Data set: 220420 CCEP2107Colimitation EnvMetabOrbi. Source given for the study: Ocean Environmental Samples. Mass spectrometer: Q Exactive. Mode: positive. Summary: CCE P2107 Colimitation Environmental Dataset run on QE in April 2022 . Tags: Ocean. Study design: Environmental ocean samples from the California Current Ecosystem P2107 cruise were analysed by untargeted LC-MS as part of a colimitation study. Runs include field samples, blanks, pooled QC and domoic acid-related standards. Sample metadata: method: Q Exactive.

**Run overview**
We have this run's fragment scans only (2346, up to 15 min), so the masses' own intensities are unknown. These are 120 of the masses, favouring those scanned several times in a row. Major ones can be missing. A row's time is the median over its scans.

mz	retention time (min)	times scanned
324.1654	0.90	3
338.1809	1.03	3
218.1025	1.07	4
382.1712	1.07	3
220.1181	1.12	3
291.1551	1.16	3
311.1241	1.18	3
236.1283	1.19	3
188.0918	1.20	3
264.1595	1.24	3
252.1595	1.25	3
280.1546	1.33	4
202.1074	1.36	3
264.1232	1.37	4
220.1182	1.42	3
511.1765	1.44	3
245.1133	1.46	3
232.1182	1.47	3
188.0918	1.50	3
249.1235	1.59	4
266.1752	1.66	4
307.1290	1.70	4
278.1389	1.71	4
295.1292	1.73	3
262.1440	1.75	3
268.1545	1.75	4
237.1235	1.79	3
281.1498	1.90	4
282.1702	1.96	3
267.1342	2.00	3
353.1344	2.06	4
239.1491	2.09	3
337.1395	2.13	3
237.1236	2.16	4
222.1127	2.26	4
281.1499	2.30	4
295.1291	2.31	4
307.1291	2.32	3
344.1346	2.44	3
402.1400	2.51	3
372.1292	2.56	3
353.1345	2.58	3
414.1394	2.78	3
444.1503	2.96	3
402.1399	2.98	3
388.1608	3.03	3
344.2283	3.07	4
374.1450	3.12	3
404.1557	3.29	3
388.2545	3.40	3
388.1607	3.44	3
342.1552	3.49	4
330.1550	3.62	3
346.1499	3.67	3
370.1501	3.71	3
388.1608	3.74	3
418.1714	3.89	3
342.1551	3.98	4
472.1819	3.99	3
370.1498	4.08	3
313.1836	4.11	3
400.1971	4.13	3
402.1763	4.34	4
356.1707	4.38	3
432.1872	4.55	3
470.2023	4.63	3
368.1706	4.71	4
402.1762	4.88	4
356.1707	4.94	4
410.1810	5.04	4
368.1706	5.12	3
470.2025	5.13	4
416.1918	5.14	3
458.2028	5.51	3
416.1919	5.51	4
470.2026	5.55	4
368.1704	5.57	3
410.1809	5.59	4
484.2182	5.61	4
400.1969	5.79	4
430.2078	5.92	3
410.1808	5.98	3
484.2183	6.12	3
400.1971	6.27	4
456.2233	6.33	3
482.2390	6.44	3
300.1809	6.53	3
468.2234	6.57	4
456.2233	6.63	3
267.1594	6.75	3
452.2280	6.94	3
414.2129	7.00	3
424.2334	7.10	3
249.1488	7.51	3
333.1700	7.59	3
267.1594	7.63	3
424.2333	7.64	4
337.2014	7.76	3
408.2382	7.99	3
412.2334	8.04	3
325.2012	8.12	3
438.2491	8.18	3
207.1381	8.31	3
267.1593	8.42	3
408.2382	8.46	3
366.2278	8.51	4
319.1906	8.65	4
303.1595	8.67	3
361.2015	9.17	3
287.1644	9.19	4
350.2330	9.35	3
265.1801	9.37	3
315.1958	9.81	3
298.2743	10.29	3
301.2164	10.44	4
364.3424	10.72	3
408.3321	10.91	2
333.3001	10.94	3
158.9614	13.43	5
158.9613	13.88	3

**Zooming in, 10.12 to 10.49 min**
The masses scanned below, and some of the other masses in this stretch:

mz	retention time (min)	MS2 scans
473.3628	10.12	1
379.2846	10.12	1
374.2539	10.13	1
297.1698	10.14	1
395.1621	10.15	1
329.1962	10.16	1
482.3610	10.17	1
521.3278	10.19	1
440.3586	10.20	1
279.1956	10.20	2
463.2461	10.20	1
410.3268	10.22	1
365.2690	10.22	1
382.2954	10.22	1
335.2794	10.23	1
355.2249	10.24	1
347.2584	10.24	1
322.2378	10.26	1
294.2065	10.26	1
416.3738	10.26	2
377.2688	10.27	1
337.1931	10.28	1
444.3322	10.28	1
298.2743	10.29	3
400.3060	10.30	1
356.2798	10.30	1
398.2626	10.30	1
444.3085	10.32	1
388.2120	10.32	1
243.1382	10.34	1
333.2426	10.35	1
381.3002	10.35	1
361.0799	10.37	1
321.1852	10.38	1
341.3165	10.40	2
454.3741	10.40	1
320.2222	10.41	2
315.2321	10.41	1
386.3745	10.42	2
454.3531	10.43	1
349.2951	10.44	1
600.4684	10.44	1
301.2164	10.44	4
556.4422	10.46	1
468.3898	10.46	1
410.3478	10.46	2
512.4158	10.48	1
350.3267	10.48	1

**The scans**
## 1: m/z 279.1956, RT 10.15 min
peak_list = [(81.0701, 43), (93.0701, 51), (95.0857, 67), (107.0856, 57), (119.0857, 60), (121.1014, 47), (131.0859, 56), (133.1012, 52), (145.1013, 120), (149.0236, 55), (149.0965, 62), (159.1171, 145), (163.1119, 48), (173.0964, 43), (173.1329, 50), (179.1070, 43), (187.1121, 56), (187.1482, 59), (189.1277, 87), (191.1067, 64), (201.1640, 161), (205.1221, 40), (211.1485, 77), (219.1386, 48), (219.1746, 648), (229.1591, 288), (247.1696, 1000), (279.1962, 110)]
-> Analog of Methyl jasmonate (CCC=CCC1C(=O)CCC1CC(=O)OC); mass difference +54.0470, +C4H6. So [M+H]+ of C17H26O3. Treat the relationship as a lead only.
Annotated peaks:
279.1962 C17H27O3+ precursor
247.1696 C16H23O2+ (loss of CH4O)
229.1591 C16H21O+
219.1746 C15H23O+ (loss of C2H4O2)
219.1386 C14H19O2+ (loss of C3H8O)
205.1221 C13H17O2+ (loss of C4H10O)
201.1640 C15H21+ (loss of C2H6O3)
191.1067 C12H15O2+ (loss of C5H12O)
189.1277 C13H17O+ (loss of C4H10O2)
187.1482 C14H19+ (loss of C3H8O3)
173.1329 C13H17+
163.1119 C11H15O+
159.1171 C12H15+
149.0965 C10H13O+
131.0859 C10H11+
119.0857 C9H11+
107.0856 C8H11+
95.0857 C7H11+
93.0701 C7H9+
81.0701 C6H9+

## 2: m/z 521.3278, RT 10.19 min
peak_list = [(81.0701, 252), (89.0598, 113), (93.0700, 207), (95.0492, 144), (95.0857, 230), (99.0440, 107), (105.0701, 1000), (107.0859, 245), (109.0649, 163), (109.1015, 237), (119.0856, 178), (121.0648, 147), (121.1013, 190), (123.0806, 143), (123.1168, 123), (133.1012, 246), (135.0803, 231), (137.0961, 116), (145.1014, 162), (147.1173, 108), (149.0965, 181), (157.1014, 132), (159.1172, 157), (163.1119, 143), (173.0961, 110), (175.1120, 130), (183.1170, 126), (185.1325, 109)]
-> Level 4: C33H44O5 | [M+H]+.
Annotated peaks:
185.1325 C14H17+
183.1170 C14H15+
175.1120 C12H15O+
173.0961 C12H13O+
163.1119 C11H15O+
159.1172 C12H15+
157.1014 C12H13+
149.0965 C10H13O+
147.1173 C11H15+
137.0961 C9H13O+
123.1168 C9H15+
123.0806 C8H11O+
121.0648 C8H9O+
119.0856 C9H11+
109.1015 C8H13+
109.0649 C7H9O+
107.0859 C8H11+
105.0701 C8H9+
99.0440 C5H7O2+
95.0857 C7H11+
95.0492 C6H7O+
93.0700 C7H9+
81.0701 C6H9+

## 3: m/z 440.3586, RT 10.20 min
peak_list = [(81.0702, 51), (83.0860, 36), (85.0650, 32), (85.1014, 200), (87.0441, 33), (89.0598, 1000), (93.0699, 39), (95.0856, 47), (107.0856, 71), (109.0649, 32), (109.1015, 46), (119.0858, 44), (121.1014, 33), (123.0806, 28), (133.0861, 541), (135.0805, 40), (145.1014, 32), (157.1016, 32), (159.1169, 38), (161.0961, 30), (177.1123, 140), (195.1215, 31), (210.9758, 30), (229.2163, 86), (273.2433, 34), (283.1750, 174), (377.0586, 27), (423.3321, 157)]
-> C22H50NO7+; most likely C22H46O7 as [M+NH4]+. No structure assigned. Confidence 0.95. Likely class: Organooxygen compounds.
Candidates for C22H46O7 [M+NH4]+, with the chance of each:
CCCCCCCCCCOCCOCCOCCOCCOCCOCCO 0.45
CC(C)CCCCCCCOCCOCCOCCOCCOCCOCCO 0.06
something else 0.49
Annotated peaks:
423.3321 C22H47O7+ (loss of NH3)
283.1750 C12H27O7+
229.2163 C14H29O2+
177.1123 C8H17O4+
119.0858 C9H11+
109.1015 C8H13+
107.0856 C8H11+
95.0856 C7H11+
89.0598 C4H9O2+
85.1014 C6H13+
81.0702 C6H9+

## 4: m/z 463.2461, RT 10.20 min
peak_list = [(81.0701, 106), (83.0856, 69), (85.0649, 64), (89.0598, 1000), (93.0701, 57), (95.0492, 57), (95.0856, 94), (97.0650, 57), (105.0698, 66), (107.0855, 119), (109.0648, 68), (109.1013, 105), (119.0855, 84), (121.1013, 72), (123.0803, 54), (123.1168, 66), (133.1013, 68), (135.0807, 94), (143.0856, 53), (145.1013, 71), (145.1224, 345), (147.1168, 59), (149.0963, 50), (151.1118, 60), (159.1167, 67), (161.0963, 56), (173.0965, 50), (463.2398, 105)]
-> C24H40KO6+; most likely C24H40O6 as [M+K]+. No structure assigned. Confidence 0.90.
Annotated peaks:
173.0965 C12H13O+
161.0963 C11H13O+
159.1167 C12H15+
151.1118 C10H15O+
149.0963 C10H13O+
147.1168 C11H15+
145.1224 C8H17O2+
143.0856 C11H11+
123.1168 C9H15+
123.0803 C8H11O+
119.0855 C9H11+
109.1013 C8H13+
109.0648 C7H9O+
107.0855 C8H11+
105.0698 C8H9+
97.0650 C6H9O+
95.0856 C7H11+
95.0492 C6H7O+
93.0701 C7H9+
85.0649 C5H9O+
83.0856 C6H11+
81.0701 C6H9+

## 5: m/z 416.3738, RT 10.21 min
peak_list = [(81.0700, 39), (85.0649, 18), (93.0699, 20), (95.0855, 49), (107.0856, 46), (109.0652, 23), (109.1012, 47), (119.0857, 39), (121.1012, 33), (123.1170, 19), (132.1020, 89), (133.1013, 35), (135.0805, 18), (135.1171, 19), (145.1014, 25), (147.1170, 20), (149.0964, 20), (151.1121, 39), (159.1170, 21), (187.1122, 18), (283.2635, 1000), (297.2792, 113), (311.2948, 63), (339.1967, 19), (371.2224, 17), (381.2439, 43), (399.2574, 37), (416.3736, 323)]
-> Tentative composition C24H50NO4+. Confidence 0.80.
Annotated peaks:
416.3736 C24H50NO4+ precursor
311.2948 C20H39O2+
297.2792 C19H37O2+
283.2635 C18H35O2+
132.1020 C6H14NO2+
109.1012 C8H13+
107.0856 C8H11+
95.0855 C7H11+

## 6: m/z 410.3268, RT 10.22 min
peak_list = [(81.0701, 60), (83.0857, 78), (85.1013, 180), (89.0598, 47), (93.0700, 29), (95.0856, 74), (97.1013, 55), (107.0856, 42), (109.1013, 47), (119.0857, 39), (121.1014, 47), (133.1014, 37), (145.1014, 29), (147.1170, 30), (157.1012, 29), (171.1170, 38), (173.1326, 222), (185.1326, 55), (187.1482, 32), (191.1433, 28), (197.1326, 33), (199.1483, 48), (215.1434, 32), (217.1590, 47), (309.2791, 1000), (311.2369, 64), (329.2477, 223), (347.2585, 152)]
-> Tentative composition C24H44NO4+. Confidence 0.84.
Annotated peaks:
347.2585 C22H35O3+
329.2477 C22H33O2+
311.2369 C22H31O+
309.2791 C20H37O2+
217.1590 C15H21O+
199.1483 C15H19+
185.1326 C14H17+
173.1326 C13H17+
109.1013 C8H13+
107.0856 C8H11+
97.1013 C7H13+
95.0856 C7H11+
85.1013 C6H13+
83.0857 C6H11+
81.0701 C6H9+

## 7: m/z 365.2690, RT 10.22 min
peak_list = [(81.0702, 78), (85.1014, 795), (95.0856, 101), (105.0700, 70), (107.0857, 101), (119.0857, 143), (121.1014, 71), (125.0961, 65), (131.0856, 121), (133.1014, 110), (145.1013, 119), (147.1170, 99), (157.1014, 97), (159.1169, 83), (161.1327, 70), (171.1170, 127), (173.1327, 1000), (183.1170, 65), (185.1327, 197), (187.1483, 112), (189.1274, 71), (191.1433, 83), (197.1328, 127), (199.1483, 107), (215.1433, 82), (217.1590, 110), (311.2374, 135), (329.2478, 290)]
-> Ion formula C22H37O4+; adduct and structure open. Confidence 1.00.
Annotated peaks:
329.2478 C22H33O2+ (loss of 2 H2O)
311.2374 C22H31O+ (loss of 3 H2O)
217.1590 C15H21O+
199.1483 C15H19+
197.1328 C15H17+
191.1433 C13H19O+
189.1274 C13H17O+
187.1483 C14H19+
185.1327 C14H17+
183.1170 C14H15+
173.1327 C13H17+
171.1170 C13H15+
161.1327 C12H17+
159.1169 C12H15+
157.1014 C12H13+
147.1170 C11H15+
131.0856 C10H11+
125.0961 C8H13O+
119.0857 C9H11+
107.0857 C8H11+
105.0700 C8H9+
95.0856 C7H11+
85.1014 C6H13+
81.0702 C6H9+

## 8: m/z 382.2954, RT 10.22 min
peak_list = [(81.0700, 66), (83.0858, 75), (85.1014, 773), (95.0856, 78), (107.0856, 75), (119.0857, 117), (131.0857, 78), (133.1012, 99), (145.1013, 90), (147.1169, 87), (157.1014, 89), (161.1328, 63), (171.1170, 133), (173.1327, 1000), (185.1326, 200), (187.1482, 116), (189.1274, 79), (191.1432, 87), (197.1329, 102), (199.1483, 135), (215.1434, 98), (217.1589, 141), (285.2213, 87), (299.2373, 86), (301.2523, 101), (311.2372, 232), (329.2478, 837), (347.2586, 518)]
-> Ion formula C22H40NO4+; adduct and structure open. Confidence 0.99.
Annotated peaks:
347.2586 C22H35O3+ (loss of H2O + NH3)
329.2478 C22H33O2+ (loss of 2 H2O + NH3)
311.2372 C22H31O+
301.2523 C21H33O+
299.2373 C21H31O+
285.2213 C20H29O+
199.1483 C15H19+
197.1329 C15H17+
191.1432 C13H19O+
189.1274 C13H17O+
187.1482 C14H19+
185.1326 C14H17+
173.1327 C13H17+
171.1170 C13H15+
161.1328 C12H17+
157.1014 C12H13+
147.1169 C11H15+
131.0857 C10H11+
119.0857 C9H11+
107.0856 C8H11+
95.0856 C7H11+
85.1014 C6H13+
83.0858 C6H11+
81.0700 C6H9+

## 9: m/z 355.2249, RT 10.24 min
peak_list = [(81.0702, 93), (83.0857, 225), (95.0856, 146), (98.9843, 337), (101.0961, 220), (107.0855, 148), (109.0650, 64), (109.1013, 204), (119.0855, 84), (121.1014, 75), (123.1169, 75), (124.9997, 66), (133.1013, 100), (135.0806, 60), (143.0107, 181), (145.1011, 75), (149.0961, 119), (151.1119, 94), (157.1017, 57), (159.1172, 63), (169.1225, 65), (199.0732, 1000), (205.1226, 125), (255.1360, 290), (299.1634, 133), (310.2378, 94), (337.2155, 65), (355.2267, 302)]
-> C16H36O6P+; most likely C16H35O6P as [M+H]+. No structure assigned. Confidence 0.94.
Candidates for C16H35O6P [M+H]+, with the chance of each:
CCCCOCCOP(=O)(OCCCC)OCCOCCCC (in silico) 0.22
something else 0.78
Annotated peaks:
355.2267 C16H36O6P+ precursor
255.1360 C10H24O5P+
205.1226 C13H17O2+
199.0732 C6H16O5P+
169.1225 C10H17O2+
159.1172 C12H15+
157.1017 C12H13+
151.1119 C10H15O+
149.0961 C10H13O+
143.0107 C2H8O5P+
124.9997 C2H6O4P+
123.1169 C9H15+
119.0855 C9H11+
109.1013 C8H13+
109.0650 C7H9O+
107.0855 C8H11+
101.0961 C6H13O+
98.9843 H4O4P+
95.0856 C7H11+
83.0857 C6H11+
81.0702 C6H9+

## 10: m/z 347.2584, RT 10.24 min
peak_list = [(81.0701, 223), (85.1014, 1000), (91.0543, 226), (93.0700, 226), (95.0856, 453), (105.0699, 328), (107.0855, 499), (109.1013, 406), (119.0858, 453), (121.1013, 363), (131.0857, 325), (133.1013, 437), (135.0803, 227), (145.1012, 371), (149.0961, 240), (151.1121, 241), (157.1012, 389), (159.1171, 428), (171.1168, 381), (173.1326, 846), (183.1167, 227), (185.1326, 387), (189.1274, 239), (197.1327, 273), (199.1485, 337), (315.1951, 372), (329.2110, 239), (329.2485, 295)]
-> Ion formula C22H35O3+; adduct and structure open. Confidence 1.00.
Annotated peaks:
329.2485 C22H33O2+ (loss of H2O)
199.1485 C15H19+
189.1274 C13H17O+
185.1326 C14H17+
183.1167 C14H15+
173.1326 C13H17+
171.1168 C13H15+
159.1171 C12H15+
157.1012 C12H13+
151.1121 C10H15O+
149.0961 C10H13O+
131.0857 C10H11+
119.0858 C9H11+
109.1013 C8H13+
107.0855 C8H11+
105.0699 C8H9+
95.0856 C7H11+
93.0700 C7H9+
91.0543 C7H7+
85.1014 C6H13+
81.0701 C6H9+

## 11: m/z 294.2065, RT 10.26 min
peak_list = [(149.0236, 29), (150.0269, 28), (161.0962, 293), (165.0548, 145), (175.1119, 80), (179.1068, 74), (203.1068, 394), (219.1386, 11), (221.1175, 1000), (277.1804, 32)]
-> Ion formula C17H28NO3+; adduct and structure open. Confidence 1.00.
Annotated peaks:
221.1175 C13H17O3+ (loss of C4H11N)
179.1068 C11H15O2+
175.1119 C12H15O+
165.0548 C9H9O3+
161.0962 C11H13O+

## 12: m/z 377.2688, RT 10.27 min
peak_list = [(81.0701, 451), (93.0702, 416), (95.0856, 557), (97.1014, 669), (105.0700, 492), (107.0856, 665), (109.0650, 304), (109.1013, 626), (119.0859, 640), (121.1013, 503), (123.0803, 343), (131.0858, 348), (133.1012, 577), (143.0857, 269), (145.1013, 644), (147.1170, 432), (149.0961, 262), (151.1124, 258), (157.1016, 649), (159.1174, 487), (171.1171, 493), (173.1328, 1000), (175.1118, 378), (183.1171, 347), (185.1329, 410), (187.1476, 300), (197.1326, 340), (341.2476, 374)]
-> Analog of terpestacin (CC1=CCC2(C)C(=O)C(=O)C(=C(C)CO)C2CCC(C)C(O)CCC(C)=CCC1); mass difference -26.0157, -C2H2. So [M+H]+ of C23H36O4. The link is tentative.
Annotated peaks:
341.2476 C23H33O2+ (loss of 2 H2O)
185.1329 C14H17+
175.1118 C12H15O+
173.1328 C13H17+
171.1171 C13H15+
159.1174 C12H15+
157.1016 C12H13+
149.0961 C10H13O+
147.1170 C11H15+
143.0857 C11H11+
131.0858 C10H11+
123.0803 C8H11O+
119.0859 C9H11+
109.1013 C8H13+
109.0650 C7H9O+
107.0856 C8H11+
105.0700 C8H9+
97.1014 C7H13+
95.0856 C7H11+
93.0702 C7H9+
81.0701 C6H9+

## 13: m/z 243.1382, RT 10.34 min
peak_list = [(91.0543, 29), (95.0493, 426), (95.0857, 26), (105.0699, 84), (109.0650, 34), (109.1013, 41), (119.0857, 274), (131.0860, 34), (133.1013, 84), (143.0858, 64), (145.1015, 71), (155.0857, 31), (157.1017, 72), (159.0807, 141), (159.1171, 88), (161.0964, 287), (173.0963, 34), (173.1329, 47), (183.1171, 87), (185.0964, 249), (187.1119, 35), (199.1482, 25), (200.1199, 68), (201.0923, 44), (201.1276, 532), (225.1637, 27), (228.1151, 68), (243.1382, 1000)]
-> Ion formula C16H19O2+; adduct and structure open. May be an in-source fragment. Confidence 1.00.
Annotated peaks:
243.1382 C16H19O2+ precursor
228.1151 C15H16O2+•
201.1276 C14H17O+ (loss of C2H2O)
200.1199 C14H16O+•
199.1482 C15H19+ (loss of CO2)
187.1119 C13H15O+ (loss of C3H4O)
185.0964 C13H13O+ (loss of C3H6O)
183.1171 C14H15+ (loss of C2H4O2)
173.1329 C13H17+ (loss of C3H2O2)
173.0963 C12H13O+ (loss of C4H6O)
161.0964 C11H13O+ (loss of C5H6O)
159.1171 C12H15+ (loss of C4H4O2)
159.0807 C11H11O+ (loss of C5H8O)
157.1017 C12H13+ (loss of C4H6O2)
155.0857 C12H11+ (loss of C4H8O2)
143.0858 C11H11+
131.0860 C10H11+
119.0857 C9H11+
109.1013 C8H13+
109.0650 C7H9O+
105.0699 C8H9+
95.0857 C7H11+
95.0493 C6H7O+
91.0543 C7H7+

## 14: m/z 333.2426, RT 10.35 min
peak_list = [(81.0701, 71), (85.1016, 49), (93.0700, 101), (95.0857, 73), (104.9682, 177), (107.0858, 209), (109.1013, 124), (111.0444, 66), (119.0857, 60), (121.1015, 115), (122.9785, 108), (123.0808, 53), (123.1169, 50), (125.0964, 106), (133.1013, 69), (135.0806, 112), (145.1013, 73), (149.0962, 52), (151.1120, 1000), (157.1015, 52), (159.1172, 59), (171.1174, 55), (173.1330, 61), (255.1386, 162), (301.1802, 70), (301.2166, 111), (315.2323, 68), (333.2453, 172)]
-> Ion formula C21H33O3+; adduct and structure open. Confidence 1.00.
Annotated peaks:
333.2453 C21H33O3+ precursor
315.2323 C21H31O2+ (loss of H2O)
301.2166 C20H29O2+ (loss of CH4O)
173.1330 C13H17+
171.1174 C13H15+
159.1172 C12H15+
157.1015 C12H13+
151.1120 C10H15O+
149.0962 C10H13O+
125.0964 C8H13O+
123.1169 C9H15+
123.0808 C8H11O+
119.0857 C9H11+
111.0444 C6H7O2+
109.1013 C8H13+
107.0858 C8H11+
95.0857 C7H11+
93.0700 C7H9+
85.1016 C6H13+
81.0701 C6H9+

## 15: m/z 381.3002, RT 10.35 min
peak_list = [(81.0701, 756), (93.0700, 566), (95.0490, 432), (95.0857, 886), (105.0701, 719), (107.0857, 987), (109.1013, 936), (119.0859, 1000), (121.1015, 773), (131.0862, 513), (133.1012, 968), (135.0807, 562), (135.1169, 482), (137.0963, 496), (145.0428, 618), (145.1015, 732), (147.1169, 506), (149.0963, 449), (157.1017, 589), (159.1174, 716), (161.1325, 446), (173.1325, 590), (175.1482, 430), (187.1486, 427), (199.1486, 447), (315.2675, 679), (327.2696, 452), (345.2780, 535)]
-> C23H41O4+; most likely C23H40O4 as [M+H]+. No structure assigned. Confidence 0.84.
Annotated peaks:
327.2696 C23H35O+ (loss of 3 H2O)
199.1486 C15H19+
187.1486 C14H19+
175.1482 C13H19+
173.1325 C13H17+
161.1325 C12H17+
159.1174 C12H15+
157.1017 C12H13+
149.0963 C10H13O+
147.1169 C11H15+
137.0963 C9H13O+
135.1169 C10H15+
131.0862 C10H11+
119.0859 C9H11+
109.1013 C8H13+
107.0857 C8H11+
105.0701 C8H9+
95.0857 C7H11+
95.0490 C6H7O+
93.0700 C7H9+
81.0701 C6H9+

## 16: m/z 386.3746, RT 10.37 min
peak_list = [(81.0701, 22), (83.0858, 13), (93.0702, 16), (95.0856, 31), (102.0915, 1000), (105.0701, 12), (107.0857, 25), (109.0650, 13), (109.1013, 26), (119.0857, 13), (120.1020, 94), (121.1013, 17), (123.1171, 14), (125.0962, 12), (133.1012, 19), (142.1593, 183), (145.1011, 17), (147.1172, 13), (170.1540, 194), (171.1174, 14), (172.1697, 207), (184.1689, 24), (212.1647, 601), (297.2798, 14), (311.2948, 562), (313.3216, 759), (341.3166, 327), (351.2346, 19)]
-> Tentative composition C22H48N3O2+. This scan alone may not settle the call. Confidence 0.84.
Annotated peaks:
341.3166 C20H41N2O2+ (loss of C2H7N)
313.3216 C19H41N2O+ (loss of C3H7NO)
311.2948 C20H39O2+ (loss of C2H9N3)
212.1647 C12H22NO2+
172.1697 C10H22NO+
170.1540 C10H20NO+
142.1593 C9H20N+
120.1020 C5H14NO2+
102.0915 C5H12NO+

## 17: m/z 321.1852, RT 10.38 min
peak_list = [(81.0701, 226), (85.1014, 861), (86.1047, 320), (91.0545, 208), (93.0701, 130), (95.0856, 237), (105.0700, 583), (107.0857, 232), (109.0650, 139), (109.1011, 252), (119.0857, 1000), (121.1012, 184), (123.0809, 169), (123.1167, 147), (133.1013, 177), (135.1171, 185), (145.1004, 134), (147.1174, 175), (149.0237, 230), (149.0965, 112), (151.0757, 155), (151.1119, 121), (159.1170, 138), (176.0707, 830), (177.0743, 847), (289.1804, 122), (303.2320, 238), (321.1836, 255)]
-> Ion formula C22H25O2+; adduct and structure open. May be an in-source fragment. Confidence 0.96.
Annotated peaks:
321.1836 C22H25O2+ precursor
159.1170 C12H15+
151.1119 C10H15O+
151.0757 C9H11O2+
149.0965 C10H13O+
147.1174 C11H15+
135.1171 C10H15+
123.1167 C9H15+
123.0809 C8H11O+
119.0857 C9H11+
109.1011 C8H13+
109.0650 C7H9O+
107.0857 C8H11+
105.0700 C8H9+
95.0856 C7H11+
93.0701 C7H9+
91.0545 C7H7+
85.1014 C6H13+
81.0701 C6H9+

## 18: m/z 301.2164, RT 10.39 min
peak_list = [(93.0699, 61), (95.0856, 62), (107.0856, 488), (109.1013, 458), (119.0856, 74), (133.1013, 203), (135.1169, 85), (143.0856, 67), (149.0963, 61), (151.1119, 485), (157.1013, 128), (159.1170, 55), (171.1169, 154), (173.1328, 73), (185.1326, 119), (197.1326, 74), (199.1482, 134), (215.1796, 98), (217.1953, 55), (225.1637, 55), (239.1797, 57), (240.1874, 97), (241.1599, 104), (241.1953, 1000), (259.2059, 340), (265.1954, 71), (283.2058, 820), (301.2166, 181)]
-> Ion formula C20H29O2+; adduct and structure open. Confidence 1.00.
Annotated peaks:
301.2166 C20H29O2+ precursor
283.2058 C20H27O+ (loss of H2O)
265.1954 C20H25+ (loss of 2 H2O)
259.2059 C18H27O+ (loss of C2H2O)
241.1953 C18H25+ (loss of C2H4O2)
241.1599 C17H21O+ (loss of C3H8O)
239.1797 C18H23+ (loss of C2H6O2)
225.1637 C17H21+ (loss of C3H8O2)
217.1953 C16H25+ (loss of C4H4O2)
215.1796 C16H23+ (loss of C4H6O2)
199.1482 C15H19+
197.1326 C15H17+
185.1326 C14H17+
173.1328 C13H17+
171.1169 C13H15+
159.1170 C12H15+
157.1013 C12H13+
151.1119 C10H15O+
149.0963 C10H13O+
143.0856 C11H11+
135.1169 C10H15+
119.0856 C9H11+
109.1013 C8H13+
107.0856 C8H11+
95.0856 C7H11+
93.0699 C7H9+

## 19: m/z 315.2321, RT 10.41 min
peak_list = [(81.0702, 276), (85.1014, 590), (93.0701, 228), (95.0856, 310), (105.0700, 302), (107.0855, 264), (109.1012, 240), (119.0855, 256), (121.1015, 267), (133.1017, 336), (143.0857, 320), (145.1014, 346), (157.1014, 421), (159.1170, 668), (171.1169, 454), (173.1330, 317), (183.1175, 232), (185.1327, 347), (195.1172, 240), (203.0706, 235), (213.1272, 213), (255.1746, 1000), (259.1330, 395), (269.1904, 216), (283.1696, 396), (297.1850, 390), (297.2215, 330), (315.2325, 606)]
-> Ion formula C21H31O2+; adduct and structure open. Confidence 1.00.
Annotated peaks:
315.2325 C21H31O2+ precursor
297.2215 C21H29O+ (loss of H2O)
269.1904 C19H25O+ (loss of C2H6O)
255.1746 C18H23O+ (loss of C3H8O)
213.1272 C15H17O+
185.1327 C14H17+
183.1175 C14H15+
173.1330 C13H17+
171.1169 C13H15+
159.1170 C12H15+
157.1014 C12H13+
143.0857 C11H11+
119.0855 C9H11+
109.1012 C8H13+
107.0855 C8H11+
105.0700 C8H9+
95.0856 C7H11+
93.0701 C7H9+
85.1014 C6H13+
81.0702 C6H9+

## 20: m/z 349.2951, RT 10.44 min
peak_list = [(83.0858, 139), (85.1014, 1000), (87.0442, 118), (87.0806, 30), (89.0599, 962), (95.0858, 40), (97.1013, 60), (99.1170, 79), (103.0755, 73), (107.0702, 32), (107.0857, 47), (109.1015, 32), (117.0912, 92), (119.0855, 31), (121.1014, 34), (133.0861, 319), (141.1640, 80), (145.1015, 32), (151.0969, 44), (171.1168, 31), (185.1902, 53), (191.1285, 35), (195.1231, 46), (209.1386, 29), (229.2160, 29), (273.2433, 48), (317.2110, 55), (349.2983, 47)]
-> Ion formula C19H41O5+; adduct and structure open. Confidence 1.00. Likely class: Organooxygen compounds. May be an in-source fragment.
Annotated peaks:
349.2983 C19H41O5+ precursor
273.2433 C16H33O3+ (loss of C3H8O2)
195.1231 C8H19O5+
185.1902 C12H25O+
151.0969 C6H15O4+
141.1640 C10H21+
117.0912 C6H13O2+
107.0857 C8H11+
103.0755 C5H11O2+
99.1170 C7H15+
97.1013 C7H13+
95.0858 C7H11+
87.0442 C4H7O2+
85.1014 C6H13+
83.0858 C6H11+

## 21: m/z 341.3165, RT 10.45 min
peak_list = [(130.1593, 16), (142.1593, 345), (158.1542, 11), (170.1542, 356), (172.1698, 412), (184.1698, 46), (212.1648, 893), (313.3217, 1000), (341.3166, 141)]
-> C20H41N2O2+; most likely C20H40N2O2 as [M+H]+. No structure assigned. Confidence 0.99.
Annotated peaks:
341.3166 C20H41N2O2+ precursor
313.3217 C19H41N2O+ (loss of CO)
212.1648 C12H22NO2+
184.1698 C11H22NO+
172.1698 C10H22NO+
170.1542 C10H20NO+
142.1593 C9H20N+

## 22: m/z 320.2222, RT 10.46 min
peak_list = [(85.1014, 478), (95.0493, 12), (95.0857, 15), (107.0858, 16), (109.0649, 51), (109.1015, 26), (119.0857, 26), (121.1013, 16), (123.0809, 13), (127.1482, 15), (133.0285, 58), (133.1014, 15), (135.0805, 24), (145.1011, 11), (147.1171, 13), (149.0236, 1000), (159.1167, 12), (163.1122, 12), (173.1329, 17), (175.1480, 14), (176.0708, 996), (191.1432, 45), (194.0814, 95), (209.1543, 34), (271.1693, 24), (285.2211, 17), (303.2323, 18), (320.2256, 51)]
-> C19H30NO3+; most likely C19H29NO3 as [M+H]+. No structure assigned. Confidence 0.94. Likely class: Benzene and substituted derivatives.
Annotated peaks:
320.2256 C19H30NO3+ precursor
194.0814 C10H12NO3+
191.1432 C13H19O+
176.0708 C10H10NO2+
149.0236 C8H5O3+
133.0285 C8H5O2+
109.0649 C7H9O+
85.1014 C6H13+

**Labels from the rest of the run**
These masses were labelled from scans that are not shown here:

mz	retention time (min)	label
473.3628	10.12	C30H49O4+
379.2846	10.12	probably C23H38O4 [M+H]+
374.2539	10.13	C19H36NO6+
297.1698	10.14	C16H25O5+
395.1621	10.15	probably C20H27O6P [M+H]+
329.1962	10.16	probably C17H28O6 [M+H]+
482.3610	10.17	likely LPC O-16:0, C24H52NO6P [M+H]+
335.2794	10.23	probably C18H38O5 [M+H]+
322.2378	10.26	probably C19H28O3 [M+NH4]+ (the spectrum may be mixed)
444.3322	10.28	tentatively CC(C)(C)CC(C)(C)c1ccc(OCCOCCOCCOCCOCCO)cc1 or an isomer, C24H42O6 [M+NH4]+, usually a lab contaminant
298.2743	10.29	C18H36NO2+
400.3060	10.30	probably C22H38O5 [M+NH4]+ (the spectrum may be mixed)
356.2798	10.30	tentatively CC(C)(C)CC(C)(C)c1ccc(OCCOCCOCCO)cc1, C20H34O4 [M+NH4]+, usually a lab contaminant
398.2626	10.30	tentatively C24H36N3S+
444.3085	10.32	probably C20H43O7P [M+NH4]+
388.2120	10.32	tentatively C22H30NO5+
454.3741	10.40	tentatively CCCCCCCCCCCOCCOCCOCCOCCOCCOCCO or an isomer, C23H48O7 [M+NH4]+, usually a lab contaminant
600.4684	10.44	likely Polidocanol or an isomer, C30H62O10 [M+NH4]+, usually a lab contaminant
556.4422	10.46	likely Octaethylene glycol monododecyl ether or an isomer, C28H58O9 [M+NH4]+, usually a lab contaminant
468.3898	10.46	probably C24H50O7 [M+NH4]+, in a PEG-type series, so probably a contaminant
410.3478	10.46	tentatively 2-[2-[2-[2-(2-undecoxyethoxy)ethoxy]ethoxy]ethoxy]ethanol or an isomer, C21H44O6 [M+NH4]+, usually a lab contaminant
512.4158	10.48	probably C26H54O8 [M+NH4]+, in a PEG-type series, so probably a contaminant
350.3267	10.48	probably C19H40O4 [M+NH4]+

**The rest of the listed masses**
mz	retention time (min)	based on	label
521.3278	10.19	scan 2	probably C33H44O5 [M+H]+
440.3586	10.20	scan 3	probably C22H46O7 [M+NH4]+
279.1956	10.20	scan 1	probably C17H26O3 [M+H]+
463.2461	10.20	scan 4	probably C24H40O6 [M+K]+
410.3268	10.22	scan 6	tentatively C24H44NO4+
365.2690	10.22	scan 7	C22H37O4+
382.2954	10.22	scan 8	C22H40NO4+
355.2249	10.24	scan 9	probably C16H35O6P [M+H]+
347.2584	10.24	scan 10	C22H35O3+
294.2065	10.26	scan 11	C17H28NO3+
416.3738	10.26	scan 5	tentatively C24H50NO4+
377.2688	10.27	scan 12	probably C23H36O4 [M+H]+
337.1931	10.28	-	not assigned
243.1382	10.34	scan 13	C16H19O2+
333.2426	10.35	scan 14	C21H33O3+
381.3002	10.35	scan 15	probably C23H40O4 [M+H]+
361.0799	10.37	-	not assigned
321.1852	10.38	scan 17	probably C22H25O2+
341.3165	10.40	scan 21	probably C20H40N2O2 [M+H]+
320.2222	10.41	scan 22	probably C19H29NO3 [M+H]+
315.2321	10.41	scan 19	C21H31O2+
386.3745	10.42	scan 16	tentatively C22H48N3O2+
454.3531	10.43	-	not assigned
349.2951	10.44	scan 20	C19H41O5+
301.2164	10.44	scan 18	C20H29O2+